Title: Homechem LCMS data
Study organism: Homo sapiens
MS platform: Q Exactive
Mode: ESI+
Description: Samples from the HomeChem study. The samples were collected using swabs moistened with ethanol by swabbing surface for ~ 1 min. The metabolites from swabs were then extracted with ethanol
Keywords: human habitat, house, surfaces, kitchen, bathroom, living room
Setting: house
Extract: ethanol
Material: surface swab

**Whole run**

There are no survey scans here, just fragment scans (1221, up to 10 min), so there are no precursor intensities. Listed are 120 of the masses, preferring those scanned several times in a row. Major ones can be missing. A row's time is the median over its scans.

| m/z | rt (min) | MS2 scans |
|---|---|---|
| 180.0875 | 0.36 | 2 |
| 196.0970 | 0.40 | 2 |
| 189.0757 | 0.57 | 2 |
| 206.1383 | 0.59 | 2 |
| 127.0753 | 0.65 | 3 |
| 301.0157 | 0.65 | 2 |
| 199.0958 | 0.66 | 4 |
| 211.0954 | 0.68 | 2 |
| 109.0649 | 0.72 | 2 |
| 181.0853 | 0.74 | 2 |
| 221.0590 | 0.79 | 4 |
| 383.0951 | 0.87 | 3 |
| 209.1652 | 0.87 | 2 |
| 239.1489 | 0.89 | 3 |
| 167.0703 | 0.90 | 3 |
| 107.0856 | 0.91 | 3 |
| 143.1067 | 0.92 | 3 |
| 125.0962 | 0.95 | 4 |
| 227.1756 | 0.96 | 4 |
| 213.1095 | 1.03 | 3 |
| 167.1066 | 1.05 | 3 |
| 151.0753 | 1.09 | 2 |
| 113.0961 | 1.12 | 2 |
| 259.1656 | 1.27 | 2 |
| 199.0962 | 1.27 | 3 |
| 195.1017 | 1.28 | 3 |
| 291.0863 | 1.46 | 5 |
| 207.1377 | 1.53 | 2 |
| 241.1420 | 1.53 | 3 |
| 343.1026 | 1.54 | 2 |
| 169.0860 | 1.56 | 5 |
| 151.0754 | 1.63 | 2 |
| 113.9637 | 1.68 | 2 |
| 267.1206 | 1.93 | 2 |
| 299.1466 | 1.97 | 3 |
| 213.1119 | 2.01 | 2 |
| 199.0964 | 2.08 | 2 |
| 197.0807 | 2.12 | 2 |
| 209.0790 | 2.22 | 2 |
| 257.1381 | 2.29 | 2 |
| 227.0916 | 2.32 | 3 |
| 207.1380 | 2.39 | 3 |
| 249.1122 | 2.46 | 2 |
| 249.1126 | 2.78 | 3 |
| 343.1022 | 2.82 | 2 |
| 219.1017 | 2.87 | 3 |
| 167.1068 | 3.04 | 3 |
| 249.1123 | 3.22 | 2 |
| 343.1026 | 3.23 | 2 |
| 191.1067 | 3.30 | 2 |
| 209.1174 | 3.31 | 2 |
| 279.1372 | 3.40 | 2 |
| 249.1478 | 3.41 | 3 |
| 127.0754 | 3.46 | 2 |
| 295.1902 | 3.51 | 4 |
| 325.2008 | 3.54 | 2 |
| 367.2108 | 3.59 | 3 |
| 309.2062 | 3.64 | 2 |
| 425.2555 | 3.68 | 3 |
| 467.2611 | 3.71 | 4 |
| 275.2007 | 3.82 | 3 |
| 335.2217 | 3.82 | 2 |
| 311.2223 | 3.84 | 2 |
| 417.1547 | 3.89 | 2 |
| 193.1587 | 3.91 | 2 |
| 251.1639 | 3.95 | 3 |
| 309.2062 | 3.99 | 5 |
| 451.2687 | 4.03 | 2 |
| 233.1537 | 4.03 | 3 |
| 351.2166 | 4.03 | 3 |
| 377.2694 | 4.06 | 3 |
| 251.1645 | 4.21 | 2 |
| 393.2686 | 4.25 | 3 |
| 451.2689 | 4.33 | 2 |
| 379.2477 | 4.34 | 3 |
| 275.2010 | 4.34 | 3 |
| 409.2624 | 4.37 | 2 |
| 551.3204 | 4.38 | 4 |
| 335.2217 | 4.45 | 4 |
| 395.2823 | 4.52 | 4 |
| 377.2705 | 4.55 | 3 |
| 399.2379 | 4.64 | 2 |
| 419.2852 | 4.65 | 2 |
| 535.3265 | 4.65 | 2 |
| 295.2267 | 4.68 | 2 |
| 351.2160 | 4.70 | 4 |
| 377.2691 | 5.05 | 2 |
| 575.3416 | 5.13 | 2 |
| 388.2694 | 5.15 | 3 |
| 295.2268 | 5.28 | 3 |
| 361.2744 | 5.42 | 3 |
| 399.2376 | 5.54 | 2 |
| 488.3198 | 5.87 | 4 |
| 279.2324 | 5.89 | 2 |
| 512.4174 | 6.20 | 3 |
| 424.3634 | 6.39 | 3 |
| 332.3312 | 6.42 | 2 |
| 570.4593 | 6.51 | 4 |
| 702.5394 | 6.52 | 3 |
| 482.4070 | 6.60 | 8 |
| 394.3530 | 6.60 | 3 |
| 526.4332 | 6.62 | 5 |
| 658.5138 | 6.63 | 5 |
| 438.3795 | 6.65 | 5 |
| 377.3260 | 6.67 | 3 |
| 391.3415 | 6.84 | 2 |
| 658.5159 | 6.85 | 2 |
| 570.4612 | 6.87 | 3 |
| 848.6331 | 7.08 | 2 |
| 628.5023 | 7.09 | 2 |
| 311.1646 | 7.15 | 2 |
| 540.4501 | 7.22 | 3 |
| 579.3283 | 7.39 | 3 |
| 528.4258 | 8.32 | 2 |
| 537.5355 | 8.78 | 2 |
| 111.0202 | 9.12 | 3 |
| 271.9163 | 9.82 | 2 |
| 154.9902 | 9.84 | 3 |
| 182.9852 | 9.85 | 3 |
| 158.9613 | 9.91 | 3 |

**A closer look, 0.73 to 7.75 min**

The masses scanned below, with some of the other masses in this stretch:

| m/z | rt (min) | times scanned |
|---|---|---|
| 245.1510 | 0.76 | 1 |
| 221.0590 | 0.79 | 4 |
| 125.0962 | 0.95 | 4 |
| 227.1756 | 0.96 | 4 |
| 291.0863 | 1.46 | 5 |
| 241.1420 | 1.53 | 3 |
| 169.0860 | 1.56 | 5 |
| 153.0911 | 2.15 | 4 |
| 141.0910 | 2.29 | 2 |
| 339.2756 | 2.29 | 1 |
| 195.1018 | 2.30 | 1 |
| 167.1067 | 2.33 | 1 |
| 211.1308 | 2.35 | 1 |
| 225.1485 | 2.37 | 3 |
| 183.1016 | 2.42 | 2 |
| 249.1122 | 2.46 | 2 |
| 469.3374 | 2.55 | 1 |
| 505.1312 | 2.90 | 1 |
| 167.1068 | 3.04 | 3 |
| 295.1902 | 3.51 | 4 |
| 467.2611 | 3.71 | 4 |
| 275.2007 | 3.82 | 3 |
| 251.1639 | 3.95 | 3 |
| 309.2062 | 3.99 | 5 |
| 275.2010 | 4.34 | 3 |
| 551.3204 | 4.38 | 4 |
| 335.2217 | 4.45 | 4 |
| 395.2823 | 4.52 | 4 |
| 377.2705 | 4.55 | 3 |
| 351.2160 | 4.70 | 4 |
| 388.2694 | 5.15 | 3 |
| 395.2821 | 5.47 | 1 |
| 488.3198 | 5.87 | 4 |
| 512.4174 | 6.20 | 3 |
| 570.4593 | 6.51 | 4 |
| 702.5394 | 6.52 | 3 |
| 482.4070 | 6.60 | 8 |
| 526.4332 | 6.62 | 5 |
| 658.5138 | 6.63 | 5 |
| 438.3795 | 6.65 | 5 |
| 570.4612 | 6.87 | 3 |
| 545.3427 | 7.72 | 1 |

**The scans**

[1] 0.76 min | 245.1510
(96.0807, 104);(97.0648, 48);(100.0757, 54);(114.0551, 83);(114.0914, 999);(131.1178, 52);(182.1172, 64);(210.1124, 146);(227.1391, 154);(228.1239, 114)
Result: Mass differences fit NH3 to 228.1239. By mass alone: 131.1178 C6H15N2O+, 114.0914 C6H12NO+, 114.0551 C5H8NO2+, 100.0757 C5H10NO+, 96.0807 C6H10N+.

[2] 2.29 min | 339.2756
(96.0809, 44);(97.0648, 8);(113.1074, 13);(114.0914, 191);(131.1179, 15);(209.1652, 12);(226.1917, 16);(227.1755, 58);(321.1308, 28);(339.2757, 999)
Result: Tentative composition C18H35N4O2+. Estimated probability 0.89.
Fragment ions:
96.0809 C6H10N+
97.0648 C6H9O+
113.1074 C6H13N2+
114.0914 C6H12NO+
131.1179 C6H15N2O+
209.1652 C12H21N2O+
226.1917 C12H24N3O+
227.1755 C12H23N2O2+
339.2757 precursor

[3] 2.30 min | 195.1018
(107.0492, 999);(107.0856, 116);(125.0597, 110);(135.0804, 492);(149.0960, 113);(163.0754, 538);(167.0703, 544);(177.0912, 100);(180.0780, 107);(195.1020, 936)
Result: Composition C11H15O3+; not identified further. Estimated probability 1.00.
Fragment ions:
107.0492 C7H7O+
107.0856 C8H11+
125.0597 C7H9O2+
135.0804 C9H11O+
149.0960 C10H13O+
163.0754 C10H11O2+
167.0703 C9H11O3+
177.0912 C11H13O2+
180.0780 C10H12O3+•
195.1020 precursor

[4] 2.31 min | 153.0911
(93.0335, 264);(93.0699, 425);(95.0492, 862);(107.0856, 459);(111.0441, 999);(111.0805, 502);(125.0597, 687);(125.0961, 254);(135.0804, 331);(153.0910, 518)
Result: Composition C9H13O2+; not identified further. Estimated probability 1.00.
Fragment ions:
93.0335 C6H5O+
93.0699 C7H9+
95.0492 C6H7O+
107.0856 C8H11+
111.0441 C6H7O2+
111.0805 C7H11O+
125.0597 C7H9O2+
125.0961 C8H13O+
135.0804 C9H11O+
153.0910 precursor

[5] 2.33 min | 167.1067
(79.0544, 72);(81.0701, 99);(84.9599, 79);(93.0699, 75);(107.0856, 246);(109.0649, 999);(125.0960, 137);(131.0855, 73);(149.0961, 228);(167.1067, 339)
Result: Composition C10H15O2+; not identified further. Estimated probability 1.00.
Fragment ions:
79.0544 C6H7+
81.0701 C6H9+
93.0699 C7H9+
107.0856 C8H11+
109.0649 C7H9O+
125.0960 C8H13O+
131.0855 C10H11+
149.0961 C10H13O+
167.1067 precursor

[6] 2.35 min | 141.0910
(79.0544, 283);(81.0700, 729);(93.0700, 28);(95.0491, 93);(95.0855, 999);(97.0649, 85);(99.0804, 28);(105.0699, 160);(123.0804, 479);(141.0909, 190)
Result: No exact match. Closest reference: Terrein, CC=CC1=CC(=O)C(O)C1O ([M+H]+ 155.0703), shifted by -13.9793 (+H2 -O). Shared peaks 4, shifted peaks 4. Likely C8H12O2, observed as [M+H]+. Likely change: a carbonyl reduced to CH2.
Fragment ions:
79.0544 C6H7+
81.0700 C6H9+
93.0700 C7H9+
95.0491 C6H7O+
95.0855 C7H11+
97.0649 C6H9O+
105.0699 C8H9+
123.0804 C8H11O+
141.0909 precursor

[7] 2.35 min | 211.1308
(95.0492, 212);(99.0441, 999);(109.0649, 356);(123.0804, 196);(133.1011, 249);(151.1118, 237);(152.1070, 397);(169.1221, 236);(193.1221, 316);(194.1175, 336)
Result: Composition C12H19O3+; not identified further. Estimated probability 0.92.
Fragment ions:
95.0492 C6H7O+
99.0441 C5H7O2+
109.0649 C7H9O+
123.0804 C8H11O+
133.1011 C10H13+
151.1118 C10H15O+
169.1221 C10H17O2+
193.1221 C12H17O2+

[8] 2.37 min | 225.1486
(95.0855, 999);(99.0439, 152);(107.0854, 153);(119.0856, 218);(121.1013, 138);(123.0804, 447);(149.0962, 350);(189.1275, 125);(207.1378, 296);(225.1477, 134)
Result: Likely formula C13H20O3 ([M+H]+, ion C13H21O3+). Estimated probability 0.86.
Fragment ions:
95.0855 C7H11+
99.0439 C5H7O2+
107.0854 C8H11+
119.0856 C9H11+
121.1013 C9H13+
123.0804 C8H11O+
149.0962 C10H13O+
189.1275 C13H17O+
207.1378 C13H19O2+
225.1477 precursor

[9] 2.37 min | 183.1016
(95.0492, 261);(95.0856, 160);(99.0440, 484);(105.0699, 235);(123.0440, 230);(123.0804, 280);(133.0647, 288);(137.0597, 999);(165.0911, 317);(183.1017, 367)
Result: Composition C10H15O3+; not identified further. Estimated probability 1.00.
Fragment ions:
95.0492 C6H7O+
95.0856 C7H11+
99.0440 C5H7O2+
105.0699 C8H9+
123.0440 C7H7O2+
123.0804 C8H11O+
133.0647 C9H9O+
137.0597 C8H9O2+
165.0911 C10H13O2+
183.1017 precursor

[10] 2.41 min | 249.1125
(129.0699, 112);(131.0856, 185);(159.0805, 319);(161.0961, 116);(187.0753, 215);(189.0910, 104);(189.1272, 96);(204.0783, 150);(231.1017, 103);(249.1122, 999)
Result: Composition C14H17O4+; not identified further. Estimated probability 1.00.
Fragment ions:
129.0699 C10H9+
131.0856 C10H11+
159.0805 C11H11O+
161.0961 C11H13O+
187.0753 C12H11O2+
189.0910 C12H13O2+
204.0783 C12H12O3+•
231.1017 C14H15O3+
249.1122 precursor

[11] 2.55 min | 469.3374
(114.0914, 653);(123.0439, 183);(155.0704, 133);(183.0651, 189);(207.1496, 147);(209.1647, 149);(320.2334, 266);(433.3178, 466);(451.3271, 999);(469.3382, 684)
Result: Likely formula C24H44N4O5 ([M+H]+, ion C24H45N4O5+). Estimated probability 0.89.
Ranked candidates for C24H44N4O5 [M+H]+:
O=C1CCCCCNC(=O)CCCCCNC(=O)CCCC(O)CNC(=O)CCCCCN1 (in silico), p=11%
O=C1CCCCCNC(=O)CCCCCNC(=O)CCC(O)CCNC(=O)CCCCCN1 (in silico), p=3%
something else, p=86%
Fragment ions:
114.0914 C6H12NO+
123.0439 C7H7O2+
155.0704 C8H11O3+
183.0651 C9H11O4+
207.1496 C12H19N2O+
209.1647 C12H21N2O+
320.2334 C18H30N3O2+
433.3178 C24H41N4O3+
451.3271 C24H43N4O4+
469.3382 precursor

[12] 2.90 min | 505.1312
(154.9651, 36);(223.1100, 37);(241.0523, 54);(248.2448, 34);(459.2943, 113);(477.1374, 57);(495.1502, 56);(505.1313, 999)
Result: Tentative composition C22H26NaO12+. This ion alone may not settle the call.

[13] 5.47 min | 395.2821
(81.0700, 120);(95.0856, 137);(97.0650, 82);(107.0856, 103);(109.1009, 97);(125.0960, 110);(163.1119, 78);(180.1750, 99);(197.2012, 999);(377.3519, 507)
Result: By mass alone: 163.1119 C11H15O+, 125.0960 C8H13O+, 109.1009 C8H13+, 107.0856 C8H11+, 97.0650 C6H9O+, 95.0856 C7H11+, 81.0700 C6H9+.

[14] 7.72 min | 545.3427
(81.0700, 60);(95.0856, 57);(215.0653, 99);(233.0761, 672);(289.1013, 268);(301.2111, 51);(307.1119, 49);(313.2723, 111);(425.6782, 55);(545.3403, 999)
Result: By mass alone: 95.0856 C7H11+, 81.0700 C6H9+.

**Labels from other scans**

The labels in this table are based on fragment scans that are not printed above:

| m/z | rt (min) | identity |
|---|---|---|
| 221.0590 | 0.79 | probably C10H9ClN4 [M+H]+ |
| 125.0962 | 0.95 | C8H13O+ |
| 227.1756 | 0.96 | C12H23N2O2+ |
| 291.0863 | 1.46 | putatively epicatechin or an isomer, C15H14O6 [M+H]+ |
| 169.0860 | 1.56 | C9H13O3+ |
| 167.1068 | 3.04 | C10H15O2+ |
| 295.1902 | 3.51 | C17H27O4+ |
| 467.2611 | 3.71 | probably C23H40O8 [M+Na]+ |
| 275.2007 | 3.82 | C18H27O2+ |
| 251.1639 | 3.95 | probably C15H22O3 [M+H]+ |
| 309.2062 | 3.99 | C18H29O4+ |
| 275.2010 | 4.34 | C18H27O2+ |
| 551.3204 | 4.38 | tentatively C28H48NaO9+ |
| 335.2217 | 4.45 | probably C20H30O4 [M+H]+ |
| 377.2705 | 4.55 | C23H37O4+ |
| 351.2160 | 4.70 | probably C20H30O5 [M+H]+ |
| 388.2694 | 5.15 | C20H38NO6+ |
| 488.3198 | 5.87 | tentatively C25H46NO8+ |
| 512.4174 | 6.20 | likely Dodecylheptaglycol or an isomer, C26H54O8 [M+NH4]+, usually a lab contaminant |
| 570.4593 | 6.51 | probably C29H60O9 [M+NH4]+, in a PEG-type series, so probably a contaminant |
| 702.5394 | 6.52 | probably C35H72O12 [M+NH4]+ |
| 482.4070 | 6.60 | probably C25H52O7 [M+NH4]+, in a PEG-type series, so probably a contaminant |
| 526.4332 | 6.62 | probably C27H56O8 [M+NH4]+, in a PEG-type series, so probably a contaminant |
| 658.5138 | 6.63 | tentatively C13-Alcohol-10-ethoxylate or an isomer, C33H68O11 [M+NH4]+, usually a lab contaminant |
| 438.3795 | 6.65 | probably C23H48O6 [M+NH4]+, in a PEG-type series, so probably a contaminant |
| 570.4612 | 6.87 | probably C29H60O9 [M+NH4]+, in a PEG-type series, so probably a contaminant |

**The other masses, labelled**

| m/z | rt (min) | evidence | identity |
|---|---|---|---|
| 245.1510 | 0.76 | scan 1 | not assigned |
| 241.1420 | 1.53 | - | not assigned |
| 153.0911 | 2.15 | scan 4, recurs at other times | C9H13O2+ (perhaps background, or a peak's tail) |
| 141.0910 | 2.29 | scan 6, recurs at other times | probably C8H12O2 [M+H]+ (perhaps background, or a peak's tail) |
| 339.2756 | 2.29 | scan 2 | tentatively C18H35N4O2+ |
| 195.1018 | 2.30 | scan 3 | C11H15O3+ |
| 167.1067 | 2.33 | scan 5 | C10H15O2+ |
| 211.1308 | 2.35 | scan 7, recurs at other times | C12H19O3+ (perhaps background, or a peak's tail) |
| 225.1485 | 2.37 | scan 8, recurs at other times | probably C13H20O3 [M+H]+ (perhaps background, or a peak's tail) |
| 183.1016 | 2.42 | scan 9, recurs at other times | C10H15O3+ (perhaps background, or a peak's tail) |
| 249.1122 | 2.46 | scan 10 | C14H17O4+ |
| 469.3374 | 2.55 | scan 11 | probably C24H44N4O5 [M+H]+ |
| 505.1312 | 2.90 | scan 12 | tentatively C22H26NaO12+ |
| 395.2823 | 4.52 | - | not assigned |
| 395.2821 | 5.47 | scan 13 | not assigned |
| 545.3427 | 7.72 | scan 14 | not assigned |